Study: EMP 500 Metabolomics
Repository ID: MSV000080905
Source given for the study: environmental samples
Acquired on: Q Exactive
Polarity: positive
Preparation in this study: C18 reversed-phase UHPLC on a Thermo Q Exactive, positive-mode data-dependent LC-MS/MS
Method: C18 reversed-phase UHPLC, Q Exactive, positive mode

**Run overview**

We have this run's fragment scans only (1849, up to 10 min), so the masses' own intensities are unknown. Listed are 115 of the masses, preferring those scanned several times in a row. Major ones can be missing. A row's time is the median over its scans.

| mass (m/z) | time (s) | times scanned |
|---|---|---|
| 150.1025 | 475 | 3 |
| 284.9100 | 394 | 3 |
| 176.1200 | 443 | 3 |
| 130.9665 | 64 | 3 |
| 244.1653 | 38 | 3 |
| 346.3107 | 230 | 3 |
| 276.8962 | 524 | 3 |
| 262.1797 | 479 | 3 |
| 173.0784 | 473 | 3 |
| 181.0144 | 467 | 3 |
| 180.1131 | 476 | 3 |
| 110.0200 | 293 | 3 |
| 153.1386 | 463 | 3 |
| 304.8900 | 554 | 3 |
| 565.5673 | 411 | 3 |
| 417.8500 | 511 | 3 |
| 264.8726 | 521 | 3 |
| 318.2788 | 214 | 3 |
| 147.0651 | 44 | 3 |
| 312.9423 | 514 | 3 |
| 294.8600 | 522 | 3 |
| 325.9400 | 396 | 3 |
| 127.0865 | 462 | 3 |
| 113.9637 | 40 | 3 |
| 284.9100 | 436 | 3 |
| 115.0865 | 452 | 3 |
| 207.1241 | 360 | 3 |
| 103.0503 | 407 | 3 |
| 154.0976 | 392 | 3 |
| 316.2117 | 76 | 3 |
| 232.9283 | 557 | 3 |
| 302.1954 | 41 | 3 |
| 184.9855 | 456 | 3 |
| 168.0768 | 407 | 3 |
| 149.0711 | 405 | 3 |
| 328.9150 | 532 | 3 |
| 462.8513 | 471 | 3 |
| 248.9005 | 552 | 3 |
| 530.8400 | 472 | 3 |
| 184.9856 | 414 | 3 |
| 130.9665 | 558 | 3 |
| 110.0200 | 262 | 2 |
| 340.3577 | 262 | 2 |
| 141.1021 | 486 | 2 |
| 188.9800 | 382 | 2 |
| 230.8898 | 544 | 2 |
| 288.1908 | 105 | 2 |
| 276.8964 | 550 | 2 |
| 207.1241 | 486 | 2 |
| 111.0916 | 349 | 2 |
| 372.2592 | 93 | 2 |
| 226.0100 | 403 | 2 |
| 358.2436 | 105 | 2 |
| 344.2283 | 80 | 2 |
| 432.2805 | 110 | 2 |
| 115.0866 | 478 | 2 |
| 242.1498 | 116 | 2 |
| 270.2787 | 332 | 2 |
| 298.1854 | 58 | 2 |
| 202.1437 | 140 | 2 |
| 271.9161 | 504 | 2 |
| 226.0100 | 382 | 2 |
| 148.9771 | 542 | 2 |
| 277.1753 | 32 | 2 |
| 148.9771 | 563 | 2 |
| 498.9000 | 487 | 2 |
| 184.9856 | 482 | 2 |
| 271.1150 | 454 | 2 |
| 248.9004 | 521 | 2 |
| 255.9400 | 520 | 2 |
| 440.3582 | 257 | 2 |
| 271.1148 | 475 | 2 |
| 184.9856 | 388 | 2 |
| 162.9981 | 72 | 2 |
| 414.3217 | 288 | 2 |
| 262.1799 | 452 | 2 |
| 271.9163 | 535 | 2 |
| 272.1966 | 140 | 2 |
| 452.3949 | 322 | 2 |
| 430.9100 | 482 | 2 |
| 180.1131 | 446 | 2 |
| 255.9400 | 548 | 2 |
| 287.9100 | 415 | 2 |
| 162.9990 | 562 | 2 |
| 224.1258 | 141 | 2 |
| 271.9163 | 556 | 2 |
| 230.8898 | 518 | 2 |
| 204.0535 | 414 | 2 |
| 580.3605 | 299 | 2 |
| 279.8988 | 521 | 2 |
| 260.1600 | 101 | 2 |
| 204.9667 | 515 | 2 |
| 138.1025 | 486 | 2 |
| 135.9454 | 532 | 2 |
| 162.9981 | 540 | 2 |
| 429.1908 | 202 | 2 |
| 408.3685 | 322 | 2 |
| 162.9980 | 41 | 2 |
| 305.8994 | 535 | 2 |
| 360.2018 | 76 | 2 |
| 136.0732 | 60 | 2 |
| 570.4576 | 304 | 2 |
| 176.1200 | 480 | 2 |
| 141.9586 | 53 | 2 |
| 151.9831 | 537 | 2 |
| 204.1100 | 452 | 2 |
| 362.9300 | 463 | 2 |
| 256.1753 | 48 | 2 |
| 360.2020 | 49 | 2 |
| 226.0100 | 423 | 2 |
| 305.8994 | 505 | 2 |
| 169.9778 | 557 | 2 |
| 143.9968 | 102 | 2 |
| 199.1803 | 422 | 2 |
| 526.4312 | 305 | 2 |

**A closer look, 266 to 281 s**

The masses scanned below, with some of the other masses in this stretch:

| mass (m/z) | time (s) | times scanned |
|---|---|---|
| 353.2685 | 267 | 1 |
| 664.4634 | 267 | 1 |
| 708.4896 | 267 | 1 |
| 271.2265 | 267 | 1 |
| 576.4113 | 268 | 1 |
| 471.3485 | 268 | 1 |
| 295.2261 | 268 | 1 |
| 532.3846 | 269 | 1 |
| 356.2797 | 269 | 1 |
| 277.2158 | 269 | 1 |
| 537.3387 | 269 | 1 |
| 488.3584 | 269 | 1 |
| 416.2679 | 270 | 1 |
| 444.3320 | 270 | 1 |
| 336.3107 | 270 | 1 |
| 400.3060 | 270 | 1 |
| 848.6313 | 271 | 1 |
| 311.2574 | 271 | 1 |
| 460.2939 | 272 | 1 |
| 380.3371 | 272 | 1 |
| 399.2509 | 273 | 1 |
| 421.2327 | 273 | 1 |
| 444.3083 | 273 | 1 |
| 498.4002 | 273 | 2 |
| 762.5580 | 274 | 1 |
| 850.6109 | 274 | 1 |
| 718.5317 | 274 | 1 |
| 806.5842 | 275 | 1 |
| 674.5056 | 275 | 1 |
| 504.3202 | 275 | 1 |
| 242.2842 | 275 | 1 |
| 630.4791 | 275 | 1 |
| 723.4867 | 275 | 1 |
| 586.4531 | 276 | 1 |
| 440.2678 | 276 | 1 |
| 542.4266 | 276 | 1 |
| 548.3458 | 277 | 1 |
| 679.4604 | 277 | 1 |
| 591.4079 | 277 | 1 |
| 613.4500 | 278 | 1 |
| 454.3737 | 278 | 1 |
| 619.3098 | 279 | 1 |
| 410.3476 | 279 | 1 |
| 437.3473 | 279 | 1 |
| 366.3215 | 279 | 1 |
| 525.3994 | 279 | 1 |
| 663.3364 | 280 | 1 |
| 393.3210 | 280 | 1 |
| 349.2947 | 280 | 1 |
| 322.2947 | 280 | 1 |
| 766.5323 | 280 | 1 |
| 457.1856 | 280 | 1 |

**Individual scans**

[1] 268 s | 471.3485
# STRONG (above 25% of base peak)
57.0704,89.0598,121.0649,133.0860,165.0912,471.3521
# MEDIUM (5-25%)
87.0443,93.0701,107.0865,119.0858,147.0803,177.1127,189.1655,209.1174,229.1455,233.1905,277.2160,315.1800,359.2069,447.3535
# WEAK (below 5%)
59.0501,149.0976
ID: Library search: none. No confident formula. Small ions: 133.0860 C6H13O3+, 121.0649 C8H9O+, 119.0858 C9H11+, 93.0701 C7H9+, 89.0598 C4H9O2+, 87.0443 C4H7O2+, 57.0704 C4H9+.

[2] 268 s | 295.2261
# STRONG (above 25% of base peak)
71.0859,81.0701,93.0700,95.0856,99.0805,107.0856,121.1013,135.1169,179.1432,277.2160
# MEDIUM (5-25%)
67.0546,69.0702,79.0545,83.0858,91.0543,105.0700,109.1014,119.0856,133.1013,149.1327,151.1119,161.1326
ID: FA 18:3;O, C18H30O3, [M+H]+ (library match). The places of the oxygens and of any double bond are not determined.
Fragment ions: 67.0546 C5H7+ | 69.0702 C5H9+ | 71.0859 C5H11+ | 79.0545 C6H7+ | 81.0701 C6H9+ | 83.0858 C6H11+ | 91.0543 C7H7+ | 93.0700 C7H9+ | 95.0856 C7H11+ | 99.0805 C6H11O+ (C12H20O2 lost) | 105.0700 C8H9+ (C10H22O3 lost) | 107.0856 C8H11+ (C10H20O3 lost) | 109.1014 C8H13+ (C10H18O3 lost) | 119.0856 C9H11+ (C9H20O3 lost) | 121.1013 C9H13+ (C9H18O3 lost) | 133.1013 C10H13+ (C8H18O3 lost) | 135.1169 C10H15+ (C8H16O3 lost) | 149.1327 C11H17+ (C7H14O3 lost) | 151.1119 C10H15O+ (C8H16O2 lost) | 161.1326 C12H17+ (C6H14O3 lost) | 179.1432 C12H19O+ (C6H12O2 lost) | 277.2160 C18H29O2+ (H2O lost)

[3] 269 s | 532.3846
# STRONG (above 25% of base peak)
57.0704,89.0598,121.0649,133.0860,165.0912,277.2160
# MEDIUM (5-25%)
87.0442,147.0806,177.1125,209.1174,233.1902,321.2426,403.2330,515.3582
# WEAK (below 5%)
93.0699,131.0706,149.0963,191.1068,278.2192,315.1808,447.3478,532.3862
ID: [M+NH4]+ of C28H50O8, probably CC(C)(C)CC(C)(C)c1ccc(OCCOCCOCCOCCOCCOCCOCCO)cc1. Confidence 0.77. Class: Benzene and substituted derivatives.
Fragment ions: 57.0704 C4H9+ | 87.0442 C4H7O2+ | 121.0649 C8H9O+ | 147.0806 C10H11O+ | 165.0912 C10H13O2+ | 209.1174 C12H17O3+ | 233.1902 C16H25O+ | 277.2160 C18H29O2+ | 403.2330 C20H35O8+ (C8H19N lost) | 515.3582 C28H51O8+ (NH3 lost) | 532.3862 C28H54NO8+ (precursor)
Ranked candidates for C28H50O8 [M+NH4]+: CC(C)(C)CC(C)(C)c1ccc(OCCOCCOCCOCCOCCOCCOCCO)cc1: 77% | none of these: 23%

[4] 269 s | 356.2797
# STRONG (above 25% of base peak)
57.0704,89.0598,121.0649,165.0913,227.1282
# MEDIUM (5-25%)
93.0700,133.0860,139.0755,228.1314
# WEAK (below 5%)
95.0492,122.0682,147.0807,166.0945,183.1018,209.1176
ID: [M+NH4]+ of C20H34O4, probably CC(C)(C)CC(C)(C)c1ccc(OCCOCCOCCO)cc1. Confidence 0.73.
Fragment ions: 57.0704 C4H9+ | 93.0700 C7H9+ | 121.0649 C8H9O+ | 139.0755 C8H11O2+ | 165.0913 C10H13O2+ | 227.1282 C12H19O4+ (C8H19N lost)
Ranked candidates for C20H34O4 [M+NH4]+: CC(C)(C)CC(C)(C)c1ccc(OCCOCCOCCO)cc1: 73% | none of these: 27%

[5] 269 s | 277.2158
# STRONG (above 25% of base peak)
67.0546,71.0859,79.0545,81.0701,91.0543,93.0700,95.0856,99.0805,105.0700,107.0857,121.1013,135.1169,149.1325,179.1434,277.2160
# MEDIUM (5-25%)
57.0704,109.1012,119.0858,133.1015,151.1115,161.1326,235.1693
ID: Elutes with scan 2, and together they fit one molecule, C18H30O3, as [M+H]+ there and [M+H-H2O]+ here. That would make the ion C18H29O2+.
Fragment ions: 57.0704 C4H9+ | 67.0546 C5H7+ | 71.0859 C5H11+ | 79.0545 C6H7+ (C12H22O2 lost) | 81.0701 C6H9+ (C12H20O2 lost) | 91.0543 C7H7+ (C11H22O2 lost) | 93.0700 C7H9+ (C11H20O2 lost) | 95.0856 C7H11+ (C11H18O2 lost) | 99.0805 C6H11O+ (C12H18O lost) | 105.0700 C8H9+ (C10H20O2 lost) | 107.0857 C8H11+ (C10H18O2 lost) | 109.1012 C8H13+ (C10H16O2 lost) | 119.0858 C9H11+ (C9H18O2 lost) | 121.1013 C9H13+ (C9H16O2 lost) | 133.1015 C10H13+ (C8H16O2 lost) | 135.1169 C10H15+ (C8H14O2 lost) | 149.1325 C11H17+ (C7H12O2 lost) | 151.1115 C10H15O+ (C8H14O lost) | 161.1326 C12H17+ (C6H12O2 lost) | 179.1434 C12H19O+ (C6H10O lost) | 235.1693 C15H23O2+ (C3H6 lost) | 277.2160 C18H29O2+ (precursor)

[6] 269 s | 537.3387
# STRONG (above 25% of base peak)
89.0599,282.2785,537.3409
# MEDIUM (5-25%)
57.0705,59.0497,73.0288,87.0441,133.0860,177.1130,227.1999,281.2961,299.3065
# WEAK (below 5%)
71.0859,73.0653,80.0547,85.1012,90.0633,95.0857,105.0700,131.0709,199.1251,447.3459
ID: Appears at about the same time as scan 3, and together they fit one molecule, C28H50O8, as [M+NH4]+ there and [M+Na]+ here. The ion is then C28H50NaO8+.
Fragment ions: 57.0705 C4H9+ | 59.0497 C3H7O+ | 71.0859 C5H11+ | 73.0288 C3H5O2+ | 73.0653 C4H9O+ | 85.1012 C6H13+ | 87.0441 C4H7O2+ | 95.0857 C7H11+ | 105.0700 C8H9+ | 131.0709 C6H11O3+ | 227.1999 C14H27O2+ | 537.3409 C28H50NaO8+ (precursor)

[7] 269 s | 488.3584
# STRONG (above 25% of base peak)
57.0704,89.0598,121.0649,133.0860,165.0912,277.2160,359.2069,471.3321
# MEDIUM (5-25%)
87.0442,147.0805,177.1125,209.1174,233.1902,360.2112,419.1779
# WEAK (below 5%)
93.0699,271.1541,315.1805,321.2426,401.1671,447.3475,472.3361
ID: [M+NH4]+ of C26H46O7, probably CC(C)(C)CC(C)(C)c1ccc(OCCOCCOCCOCCOCCOCCO)cc1. Confidence 0.78.
Fragment ions: 57.0704 C4H9+ | 87.0442 C4H7O2+ | 121.0649 C8H9O+ | 147.0805 C10H11O+ | 165.0912 C10H13O2+ | 209.1174 C12H17O3+ | 233.1902 C16H25O+ | 271.1541 C14H23O5+ | 359.2069 C18H31O7+ (C8H19N lost) | 471.3321 C26H47O7+ (NH3 lost)
Ranked candidates for C26H46O7 [M+NH4]+: CC(C)(C)CC(C)(C)c1ccc(OCCOCCOCCOCCOCCOCCO)cc1: 78% | none of these: 22%

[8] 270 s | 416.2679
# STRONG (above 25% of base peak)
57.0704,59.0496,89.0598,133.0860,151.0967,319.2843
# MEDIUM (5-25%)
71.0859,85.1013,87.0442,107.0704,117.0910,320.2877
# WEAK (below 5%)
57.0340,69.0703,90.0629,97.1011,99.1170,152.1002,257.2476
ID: [M+NH4]+ of C18H38O7S; a weak lead is 2-[2-(2-dodecoxyethoxy)ethoxy]ethyl hydrogen sulfate, CCCCCCCCCCCCOCCOCCOCCOS(=O)(=O)O or something close to it. Confidence 0.69.
Fragment ions: 57.0704 C4H9+ | 59.0496 C3H7O+ | 71.0859 C5H11+ | 85.1013 C6H13+ | 87.0442 C4H7O2+ | 89.0598 C4H9O2+ | 107.0704 C4H11O3+ | 117.0910 C6H13O2+ | 133.0860 C6H13O3+ | 151.0967 C6H15O4+ | 257.2476 C16H33O2+ | 319.2843 C18H39O4+ (H3NO3S lost)

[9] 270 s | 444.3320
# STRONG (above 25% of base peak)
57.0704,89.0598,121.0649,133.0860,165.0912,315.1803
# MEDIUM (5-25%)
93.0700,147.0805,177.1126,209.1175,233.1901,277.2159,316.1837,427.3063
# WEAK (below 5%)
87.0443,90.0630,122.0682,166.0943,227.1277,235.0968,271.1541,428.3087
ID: [M+NH4]+ of C24H42O6, probably CC(C)(C)CC(C)(C)c1ccc(OCCOCCOCCOCCOCCO)cc1. Confidence 0.77. Class: Benzene and substituted derivatives.
Fragment ions: 57.0704 C4H9+ | 93.0700 C7H9+ | 121.0649 C8H9O+ | 147.0805 C10H11O+ | 165.0912 C10H13O2+ | 209.1175 C12H17O3+ | 227.1277 C12H19O4+ | 233.1901 C16H25O+ | 235.0968 C13H15O4+ | 315.1803 C16H27O6+ (C8H19N lost) | 427.3063 C24H43O6+ (NH3 lost)
Ranked candidates for C24H42O6 [M+NH4]+: CC(C)(C)CC(C)(C)c1ccc(OCCOCCOCCOCCOCCO)cc1: 77% | none of these: 23%

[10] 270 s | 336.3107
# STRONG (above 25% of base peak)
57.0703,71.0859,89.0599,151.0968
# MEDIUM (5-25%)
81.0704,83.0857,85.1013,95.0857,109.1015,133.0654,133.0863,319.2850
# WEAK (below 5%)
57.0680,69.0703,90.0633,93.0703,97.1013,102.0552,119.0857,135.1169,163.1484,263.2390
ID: Likely Triethylene Glycol Monododecyl Ether, CCCCCCCCCCCCOCCOCCOCCO or a close isomer (C18H38O4, [M+NH4]+). Confidence 0.77. Class: Organooxygen compounds.
Fragment ions: 57.0703 C4H9+ | 69.0703 C5H9+ | 71.0859 C5H11+ | 81.0704 C6H9+ | 83.0857 C6H11+ | 85.1013 C6H13+ | 95.0857 C7H11+ | 109.1015 C8H13+ | 151.0968 C6H15O4+ (C12H27N lost) | 319.2850 C18H39O4+ (NH3 lost)

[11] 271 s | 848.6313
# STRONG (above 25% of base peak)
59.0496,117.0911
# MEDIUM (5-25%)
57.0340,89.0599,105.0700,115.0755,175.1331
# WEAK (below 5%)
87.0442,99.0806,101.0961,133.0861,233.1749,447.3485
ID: [M+NH4]+ of C42H86O15, probably CC(O)COC(C)COC(C)COC(C)COC(C)COC(C)COC(C)COC(C)COC(C)COC(C)COC(C)COC(C)COC(C)COC(C)CO. Confidence 0.78. Class: Organooxygen compounds.
Fragment ions: 57.0340 C3H5O+ | 59.0496 C3H7O+ | 89.0599 C4H9O2+ | 105.0700 C8H9+ | 115.0755 C6H11O2+ | 117.0911 C6H13O2+ | 175.1331 C9H19O3+ | 233.1749 C12H25O4+
Ranked candidates for C42H86O15 [M+NH4]+: CC(O)COC(C)COC(C)COC(C)COC(C)COC(C)COC(C)COC(C)COC(C)COC(C)COC(C)COC(C)COC(C)COC(C)CO: 78% | none of these: 22%

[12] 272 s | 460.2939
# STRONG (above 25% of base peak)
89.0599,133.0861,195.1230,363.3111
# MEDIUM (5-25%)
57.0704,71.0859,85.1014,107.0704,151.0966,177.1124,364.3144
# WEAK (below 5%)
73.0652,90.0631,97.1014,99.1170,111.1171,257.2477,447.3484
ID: [M+NH4]+ of C20H42O8S; a weak lead is CCCCCCCCCCCCOCCOCCOCCOCCOS(=O)(=O)O or something close to it. Confidence 0.56.
Fragment ions: 57.0704 C4H9+ | 71.0859 C5H11+ | 85.1014 C6H13+ | 89.0599 C4H9O2+ | 107.0704 C4H11O3+ | 133.0861 C6H13O3+ | 151.0966 C6H15O4+ | 177.1124 C8H17O4+ | 195.1230 C8H19O5+ | 257.2477 C16H33O2+ | 363.3111 C20H43O5+ (H3NO3S lost)

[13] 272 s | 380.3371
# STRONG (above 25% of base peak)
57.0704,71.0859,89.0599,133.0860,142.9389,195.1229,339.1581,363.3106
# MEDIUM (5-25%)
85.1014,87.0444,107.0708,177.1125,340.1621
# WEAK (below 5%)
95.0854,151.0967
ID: Likely 3,6,9,12-Tetraoxatetracosan-1-ol, CCCCCCCCCCCCOCCOCCOCCOCCO or a close isomer (C20H42O5, [M+NH4]+). Confidence 0.81.
Fragment ions: 57.0704 C4H9+ | 71.0859 C5H11+ | 85.1014 C6H13+ | 87.0444 C4H7O2+ | 107.0708 C4H11O3+ | 151.0967 C6H15O4+ | 195.1229 C8H19O5+ (C12H27N lost) | 363.3106 C20H43O5+ (NH3 lost)

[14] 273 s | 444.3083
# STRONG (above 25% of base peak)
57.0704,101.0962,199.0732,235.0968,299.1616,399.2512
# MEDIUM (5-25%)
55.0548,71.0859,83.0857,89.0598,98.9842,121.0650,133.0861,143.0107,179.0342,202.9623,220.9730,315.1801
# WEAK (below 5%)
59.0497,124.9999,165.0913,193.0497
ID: C20H47NO7P+; most likely C20H43O7P as [M+NH4]+. No structure assigned. Confidence 0.85.
Fragment ions: 55.0548 C4H7+ | 57.0704 C4H9+ | 59.0497 C3H7O+ | 71.0859 C5H11+ | 83.0857 C6H11+ | 89.0598 C4H9O2+ | 98.9842 H4O4P+ | 101.0962 C6H13O+ | 121.0650 C8H9O+ | 124.9999 C2H6O4P+ | 133.0861 C6H13O3+ | 143.0107 C2H8O5P+ | 165.0913 C10H13O2+ | 199.0732 C6H16O5P+ | 299.1616 C12H28O6P+ (C8H19NO lost) | 399.2512 C18H40O7P+ (C2H7N lost)

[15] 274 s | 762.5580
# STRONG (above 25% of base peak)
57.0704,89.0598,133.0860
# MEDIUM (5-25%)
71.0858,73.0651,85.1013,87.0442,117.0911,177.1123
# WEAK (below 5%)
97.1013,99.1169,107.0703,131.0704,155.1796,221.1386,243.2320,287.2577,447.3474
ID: C37H80NO14+; most likely C37H76O14 as [M+NH4]+. No structure assigned. Confidence 0.88.
Fragment ions: 57.0704 C4H9+ | 71.0858 C5H11+ | 73.0651 C4H9O+ | 85.1013 C6H13+ | 87.0442 C4H7O2+ | 89.0598 C4H9O2+ | 117.0911 C6H13O2+ | 133.0860 C6H13O3+ | 177.1123 C8H17O4+
Ranked candidates for C37H76O14 [M+NH4]+: CCCCCCCCCCCOCCOCCOCCOCCOCCOCCOCCOCCOCCOCCOCCOCCOCCO: 46% | none of these: 54%

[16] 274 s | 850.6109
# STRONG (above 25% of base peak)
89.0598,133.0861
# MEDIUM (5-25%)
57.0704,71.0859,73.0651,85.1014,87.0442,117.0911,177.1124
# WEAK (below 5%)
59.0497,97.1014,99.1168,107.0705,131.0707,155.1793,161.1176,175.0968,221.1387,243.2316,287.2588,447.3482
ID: [M+NH4]+ of C41H84O16; a weak lead is CCCCCCCCCCCOCCOCCOCCOCCOCCOCCOCCOCCOCCOCCOCCOCCOCCOCCOCCO or something close to it. Confidence 0.52.
Fragment ions: 57.0704 C4H9+ | 71.0859 C5H11+ | 73.0651 C4H9O+ | 85.1014 C6H13+ | 87.0442 C4H7O2+ | 89.0598 C4H9O2+ | 117.0911 C6H13O2+ | 133.0861 C6H13O3+ | 177.1124 C8H17O4+ | 447.3482 C28H47O4+
Ranked candidates for C41H84O16 [M+NH4]+: CCCCCCCCCCCOCCOCCOCCOCCOCCOCCOCCOCCOCCOCCOCCOCCOCCOCCOCCO: 40% | none of these: 60%

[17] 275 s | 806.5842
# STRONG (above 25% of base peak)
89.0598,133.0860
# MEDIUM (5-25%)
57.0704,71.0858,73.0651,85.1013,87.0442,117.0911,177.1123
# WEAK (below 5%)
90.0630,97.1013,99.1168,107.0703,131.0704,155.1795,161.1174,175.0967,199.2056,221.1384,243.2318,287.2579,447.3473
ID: [M+NH4]+ of C39H80O15; a weak lead is CCCCCCCCCCCOCCOCCOCCOCCOCCOCCOCCOCCOCCOCCOCCOCCOCCOCCO or something close to it. Confidence 0.52.
Fragment ions: 57.0704 C4H9+ | 71.0858 C5H11+ | 73.0651 C4H9O+ | 85.1013 C6H13+ | 87.0442 C4H7O2+ | 89.0598 C4H9O2+ | 117.0911 C6H13O2+ | 133.0860 C6H13O3+ | 177.1123 C8H17O4+ | 243.2318 C15H31O2+
Ranked candidates for C39H80O15 [M+NH4]+: CCCCCCCCCCCOCCOCCOCCOCCOCCOCCOCCOCCOCCOCCOCCOCCOCCOCCO: 38% | none of these: 62%

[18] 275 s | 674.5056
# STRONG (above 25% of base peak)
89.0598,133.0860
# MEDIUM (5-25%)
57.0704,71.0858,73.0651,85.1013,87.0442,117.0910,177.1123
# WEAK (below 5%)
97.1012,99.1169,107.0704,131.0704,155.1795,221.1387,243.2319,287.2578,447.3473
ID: [M+NH4]+ of C33H68O12; a weak lead is CCCCCCCCCCCOCCOCCOCCOCCOCCOCCOCCOCCOCCOCCOCCO or something close to it. Confidence 0.60.
Fragment ions: 57.0704 C4H9+ | 71.0858 C5H11+ | 73.0651 C4H9O+ | 85.1013 C6H13+ | 87.0442 C4H7O2+ | 89.0598 C4H9O2+ | 117.0910 C6H13O2+ | 133.0860 C6H13O3+ | 177.1123 C8H17O4+

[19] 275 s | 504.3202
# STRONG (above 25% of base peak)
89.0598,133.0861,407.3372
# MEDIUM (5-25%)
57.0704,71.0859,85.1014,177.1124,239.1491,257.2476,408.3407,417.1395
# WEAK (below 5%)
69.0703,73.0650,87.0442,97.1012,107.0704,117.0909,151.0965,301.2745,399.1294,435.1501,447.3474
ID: Likely C12-alkyl-5-ethoxy-sulfate, CCCCCCCCCCCCOCCOCCOCCOCCOCCOS(=O)(=O)O or a close isomer (C22H46O9S, [M+NH4]+). Confidence 0.73.
Fragment ions: 57.0704 C4H9+ | 71.0859 C5H11+ | 73.0650 C4H9O+ | 85.1014 C6H13+ | 89.0598 C4H9O2+ | 97.1012 C7H13+ | 133.0861 C6H13O3+ | 177.1124 C8H17O4+ | 239.1491 C10H23O6+ | 257.2476 C16H33O2+ | 407.3372 C22H47O6+ (H3NO3S lost)

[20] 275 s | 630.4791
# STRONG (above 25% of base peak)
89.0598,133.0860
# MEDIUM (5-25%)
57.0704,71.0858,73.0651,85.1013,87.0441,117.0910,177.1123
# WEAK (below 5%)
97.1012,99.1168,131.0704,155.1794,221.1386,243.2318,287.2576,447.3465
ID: [M+NH4]+ of C31H64O11; a weak lead is CCCCCCCCCCCOCCOCCOCCOCCOCCOCCOCCOCCOCCOCCO or something close to it. Confidence 0.61.
Fragment ions: 57.0704 C4H9+ | 71.0858 C5H11+ | 73.0651 C4H9O+ | 85.1013 C6H13+ | 87.0441 C4H7O2+ | 89.0598 C4H9O2+ | 117.0910 C6H13O2+ | 133.0860 C6H13O3+ | 177.1123 C8H17O4+ | 243.2318 C15H31O2+

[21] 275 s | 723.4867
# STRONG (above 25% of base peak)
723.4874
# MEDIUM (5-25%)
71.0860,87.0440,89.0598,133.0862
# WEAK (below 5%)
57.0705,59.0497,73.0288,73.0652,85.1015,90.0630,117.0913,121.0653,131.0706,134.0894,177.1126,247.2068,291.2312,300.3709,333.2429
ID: C35H72NaO13+; most likely C35H72O13 as [M+Na]+. No structure assigned. Another ion of the same compound would help confirm this. Confidence 0.86.
Fragment ions: 57.0705 C4H9+ | 59.0497 C3H7O+ | 71.0860 C5H11+ | 73.0288 C3H5O2+ | 73.0652 C4H9O+ | 85.1015 C6H13+ | 87.0440 C4H7O2+ | 89.0598 C4H9O2+ | 117.0913 C6H13O2+ | 121.0653 C8H9O+ | 131.0706 C6H11O3+ | 133.0862 C6H13O3+ | 177.1126 C8H17O4+ | 247.2068 C17H27O+ | 291.2312 C19H31O2+ | 333.2429 C21H33O3+ | 723.4874 C35H72NaO13+ (precursor)

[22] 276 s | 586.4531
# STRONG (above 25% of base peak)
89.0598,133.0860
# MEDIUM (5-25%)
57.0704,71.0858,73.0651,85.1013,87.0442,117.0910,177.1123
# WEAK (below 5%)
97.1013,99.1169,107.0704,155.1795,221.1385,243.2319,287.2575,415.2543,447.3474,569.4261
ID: [M+NH4]+ of C29H60O10; a weak lead is CCCCCCCCCCCOCCOCCOCCOCCOCCOCCOCCOCCOCCO or something close to it. Confidence 0.62.
Fragment ions: 57.0704 C4H9+ | 71.0858 C5H11+ | 73.0651 C4H9O+ | 85.1013 C6H13+ | 87.0442 C4H7O2+ | 89.0598 C4H9O2+ | 117.0910 C6H13O2+ | 133.0860 C6H13O3+ | 177.1123 C8H17O4+

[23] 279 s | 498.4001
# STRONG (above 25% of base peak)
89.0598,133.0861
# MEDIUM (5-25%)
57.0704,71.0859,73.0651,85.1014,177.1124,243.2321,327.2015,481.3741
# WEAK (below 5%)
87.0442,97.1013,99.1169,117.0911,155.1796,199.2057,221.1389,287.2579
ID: [M+NH4]+ of C25H52O8; a weak lead is CCCCCCCCCCCOCCOCCOCCOCCOCCOCCOCCO or something close to it. Confidence 0.54.
Fragment ions: 57.0704 C4H9+ | 71.0859 C5H11+ | 73.0651 C4H9O+ | 85.1014 C6H13+ | 89.0598 C4H9O2+ | 117.0911 C6H13O2+ | 133.0861 C6H13O3+ | 177.1124 C8H17O4+ | 243.2321 C15H31O2+ | 327.2015 C14H31O8+ (C11H25N lost) | 481.3741 C25H53O8+ (NH3 lost)

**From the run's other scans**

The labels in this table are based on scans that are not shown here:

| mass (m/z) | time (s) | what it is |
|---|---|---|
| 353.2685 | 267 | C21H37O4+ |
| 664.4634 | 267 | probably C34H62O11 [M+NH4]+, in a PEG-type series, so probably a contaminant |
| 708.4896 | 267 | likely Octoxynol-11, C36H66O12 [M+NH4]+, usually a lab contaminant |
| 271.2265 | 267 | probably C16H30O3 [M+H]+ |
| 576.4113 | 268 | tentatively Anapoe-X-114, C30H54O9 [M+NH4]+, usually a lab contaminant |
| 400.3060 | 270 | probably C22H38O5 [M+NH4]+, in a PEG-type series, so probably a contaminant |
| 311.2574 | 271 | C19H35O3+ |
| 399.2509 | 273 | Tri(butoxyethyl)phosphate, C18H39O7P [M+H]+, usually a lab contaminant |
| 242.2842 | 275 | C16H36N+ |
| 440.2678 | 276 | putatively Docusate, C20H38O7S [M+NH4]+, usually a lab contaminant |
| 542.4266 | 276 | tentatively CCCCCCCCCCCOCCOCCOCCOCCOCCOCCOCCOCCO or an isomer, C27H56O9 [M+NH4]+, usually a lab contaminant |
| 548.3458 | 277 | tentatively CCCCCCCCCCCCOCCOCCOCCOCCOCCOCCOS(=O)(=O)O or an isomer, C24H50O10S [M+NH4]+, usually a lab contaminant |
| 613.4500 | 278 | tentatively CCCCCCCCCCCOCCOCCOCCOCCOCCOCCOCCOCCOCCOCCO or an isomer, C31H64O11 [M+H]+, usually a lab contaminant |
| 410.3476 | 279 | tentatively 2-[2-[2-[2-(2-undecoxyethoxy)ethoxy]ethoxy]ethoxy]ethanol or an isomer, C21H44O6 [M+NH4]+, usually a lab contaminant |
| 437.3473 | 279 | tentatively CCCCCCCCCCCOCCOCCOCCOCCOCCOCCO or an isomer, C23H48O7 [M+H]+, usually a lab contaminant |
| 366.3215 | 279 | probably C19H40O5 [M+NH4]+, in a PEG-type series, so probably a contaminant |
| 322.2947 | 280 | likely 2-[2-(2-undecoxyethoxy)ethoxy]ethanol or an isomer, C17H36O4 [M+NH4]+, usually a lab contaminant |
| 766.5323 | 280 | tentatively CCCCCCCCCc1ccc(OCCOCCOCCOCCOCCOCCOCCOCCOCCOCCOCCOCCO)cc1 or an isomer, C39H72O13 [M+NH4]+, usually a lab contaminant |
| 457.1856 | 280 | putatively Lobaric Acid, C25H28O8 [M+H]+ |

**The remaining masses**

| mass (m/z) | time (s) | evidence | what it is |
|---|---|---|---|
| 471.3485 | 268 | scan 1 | unknown |
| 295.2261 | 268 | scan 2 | putatively FA 18:3;O, C18H30O3 [M+H]+ |
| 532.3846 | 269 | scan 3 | likely CC(C)(C)CC(C)(C)c1ccc(OCCOCCOCCOCCOCCOCCOCCO)cc1, C28H50O8 [M+NH4]+, usually a lab contaminant |
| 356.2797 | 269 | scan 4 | likely CC(C)(C)CC(C)(C)c1ccc(OCCOCCOCCO)cc1, C20H34O4 [M+NH4]+, usually a lab contaminant |
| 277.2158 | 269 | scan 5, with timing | probably [M+H-H2O]+ of the molecule that gives 295.2261 (putatively FA 18:3;O) |
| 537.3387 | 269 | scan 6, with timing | probably [M+Na]+ of the molecule that gives 532.3846 (C28H50O8), usually a lab contaminant |
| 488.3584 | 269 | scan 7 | likely CC(C)(C)CC(C)(C)c1ccc(OCCOCCOCCOCCOCCOCCO)cc1, C26H46O7 [M+NH4]+, usually a lab contaminant |
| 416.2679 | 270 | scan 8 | tentatively 2-[2-(2-dodecoxyethoxy)ethoxy]ethyl hydrogen sulfate or an isomer, C18H38O7S [M+NH4]+, usually a lab contaminant |
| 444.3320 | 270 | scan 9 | likely CC(C)(C)CC(C)(C)c1ccc(OCCOCCOCCOCCOCCO)cc1, C24H42O6 [M+NH4]+, usually a lab contaminant |
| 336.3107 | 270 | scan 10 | likely Triethylene Glycol Monododecyl Ether or an isomer, C18H38O4 [M+NH4]+, usually a lab contaminant |
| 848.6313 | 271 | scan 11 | likely CC(O)COC(C)COC(C)COC(C)COC(C)COC(C)COC(C)COC(C)COC(C)COC(C)COC(C)COC(C)COC(C)COC(C)CO, C42H86O15 [M+NH4]+, usually a lab contaminant |
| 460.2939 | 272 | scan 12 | tentatively CCCCCCCCCCCCOCCOCCOCCOCCOS(=O)(=O)O or an isomer, C20H42O8S [M+NH4]+, usually a lab contaminant |
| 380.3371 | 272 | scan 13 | likely 3,6,9,12-Tetraoxatetracosan-1-ol or an isomer, C20H42O5 [M+NH4]+, usually a lab contaminant |
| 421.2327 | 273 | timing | probably [M+Na]+ of the molecule that gives 399.2509 (Tri(butoxyethyl)phosphate), usually a lab contaminant |
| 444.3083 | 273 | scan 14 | probably C20H43O7P [M+NH4]+ |
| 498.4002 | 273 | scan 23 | tentatively CCCCCCCCCCCOCCOCCOCCOCCOCCOCCOCCO or an isomer, C25H52O8 [M+NH4]+, usually a lab contaminant |
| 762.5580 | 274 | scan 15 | probably C37H76O14 [M+NH4]+, in a PEG-type series, so probably a contaminant |
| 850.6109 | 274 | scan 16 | tentatively CCCCCCCCCCCOCCOCCOCCOCCOCCOCCOCCOCCOCCOCCOCCOCCOCCOCCOCCO or an isomer, C41H84O16 [M+NH4]+, usually a lab contaminant |
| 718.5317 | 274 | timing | probably [M+NH4]+ of the molecule that gives 723.4867 (C35H72O13) |
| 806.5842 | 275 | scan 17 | tentatively CCCCCCCCCCCOCCOCCOCCOCCOCCOCCOCCOCCOCCOCCOCCOCCOCCOCCO or an isomer, C39H80O15 [M+NH4]+, usually a lab contaminant |
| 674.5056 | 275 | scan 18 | tentatively CCCCCCCCCCCOCCOCCOCCOCCOCCOCCOCCOCCOCCOCCOCCO or an isomer, C33H68O12 [M+NH4]+, usually a lab contaminant |
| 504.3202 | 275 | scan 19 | likely C12-alkyl-5-ethoxy-sulfate or an isomer, C22H46O9S [M+NH4]+, usually a lab contaminant |
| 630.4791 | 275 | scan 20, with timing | probably [M+NH4]+ of the molecule that gives 613.4500 (tentatively CCCCCCCCCCCOCCOCCOCCOCCOCCOCCOCCOCCOCCOCCO or an isomer), usually a lab contaminant |
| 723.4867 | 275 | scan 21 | probably C35H72O13 [M+Na]+ |
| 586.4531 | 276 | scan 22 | tentatively CCCCCCCCCCCOCCOCCOCCOCCOCCOCCOCCOCCOCCO or an isomer, C29H60O10 [M+NH4]+, usually a lab contaminant |
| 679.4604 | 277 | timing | probably [M+Na]+ of the molecule that gives 674.5056 (C33H68O12), usually a lab contaminant |
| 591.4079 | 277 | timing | probably [M+Na]+ of the molecule that gives 586.4531 (tentatively CCCCCCCCCCCOCCOCCOCCOCCOCCOCCOCCOCCOCCO or an isomer), usually a lab contaminant |
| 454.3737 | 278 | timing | probably [M+NH4]+ of the molecule that gives 437.3473 (tentatively CCCCCCCCCCCOCCOCCOCCOCCOCCOCCO or an isomer), usually a lab contaminant |
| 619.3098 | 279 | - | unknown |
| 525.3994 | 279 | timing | probably [M+H]+ of the molecule that gives 542.4266 (tentatively CCCCCCCCCCCOCCOCCOCCOCCOCCOCCOCCOCCO or an isomer), usually a lab contaminant |
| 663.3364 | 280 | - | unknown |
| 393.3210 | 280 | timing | probably [M+H]+ of the molecule that gives 410.3476 (C21H44O6), usually a lab contaminant |
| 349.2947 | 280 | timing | probably [M+H]+ of the molecule that gives 366.3215 (C19H40O5), in a PEG-type series, so probably a contaminant |

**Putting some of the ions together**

- At 268 s, 2 masses probably come from one molecule, putatively FA 18:3;O (C18H30O3): 295.2261 [M+H]+ and 277.2158 [M+H-H2O]+.
- At 269 s, 2 masses probably come from one molecule, likely CC(C)(C)CC(C)(C)c1ccc(OCCOCCOCCOCCOCCOCCOCCO)cc1 (C28H50O8), usually a lab contaminant: 532.3846 [M+NH4]+ and 537.3387 [M+Na]+.
- At 273 s, 2 masses probably come from one molecule, Tri(butoxyethyl)phosphate (C18H39O7P), usually a lab contaminant: 399.2509 [M+H]+ and 421.2327 [M+Na]+.
- At 275 s, 2 masses probably come from one molecule, tentatively CCCCCCCCCCCOCCOCCOCCOCCOCCOCCOCCOCCOCCOCCOCCO or an isomer (C33H68O12), usually a lab contaminant: 674.5056 [M+NH4]+ and 679.4604 [M+Na]+.
- At 275 s, 2 masses probably come from one molecule, C35H72O13: 723.4867 [M+Na]+ and 718.5317 [M+NH4]+.
- At 276 s, 2 masses probably come from one molecule, tentatively CCCCCCCCCCCOCCOCCOCCOCCOCCOCCOCCOCCOCCO or an isomer (C29H60O10), usually a lab contaminant: 586.4531 [M+NH4]+ and 591.4079 [M+Na]+.
- At 276 s, 2 masses probably come from one molecule, tentatively CCCCCCCCCCCOCCOCCOCCOCCOCCOCCOCCOCCO or an isomer (C27H56O9), usually a lab contaminant: 542.4266 [M+NH4]+ and 525.3994 [M+H]+.
- At 278 s, 2 masses probably come from one molecule, tentatively CCCCCCCCCCCOCCOCCOCCOCCOCCOCCOCCOCCOCCOCCO or an isomer (C31H64O11), usually a lab contaminant: 613.4500 [M+H]+ and 630.4791 [M+NH4]+.
- At 279 s, 2 masses probably come from one molecule, tentatively 2-[2-[2-[2-(2-undecoxyethoxy)ethoxy]ethoxy]ethoxy]ethanol or an isomer (C21H44O6), usually a lab contaminant: 410.3476 [M+NH4]+ and 393.3210 [M+H]+.
- At 279 s, 2 masses probably come from one molecule, tentatively CCCCCCCCCCCOCCOCCOCCOCCOCCOCCO or an isomer (C23H48O7), usually a lab contaminant: 437.3473 [M+H]+ and 454.3737 [M+NH4]+.
- At 279 s, 2 masses probably come from one molecule, C19H40O5, in a PEG-type series, so probably a contaminant: 366.3215 [M+NH4]+ and 349.2947 [M+H]+.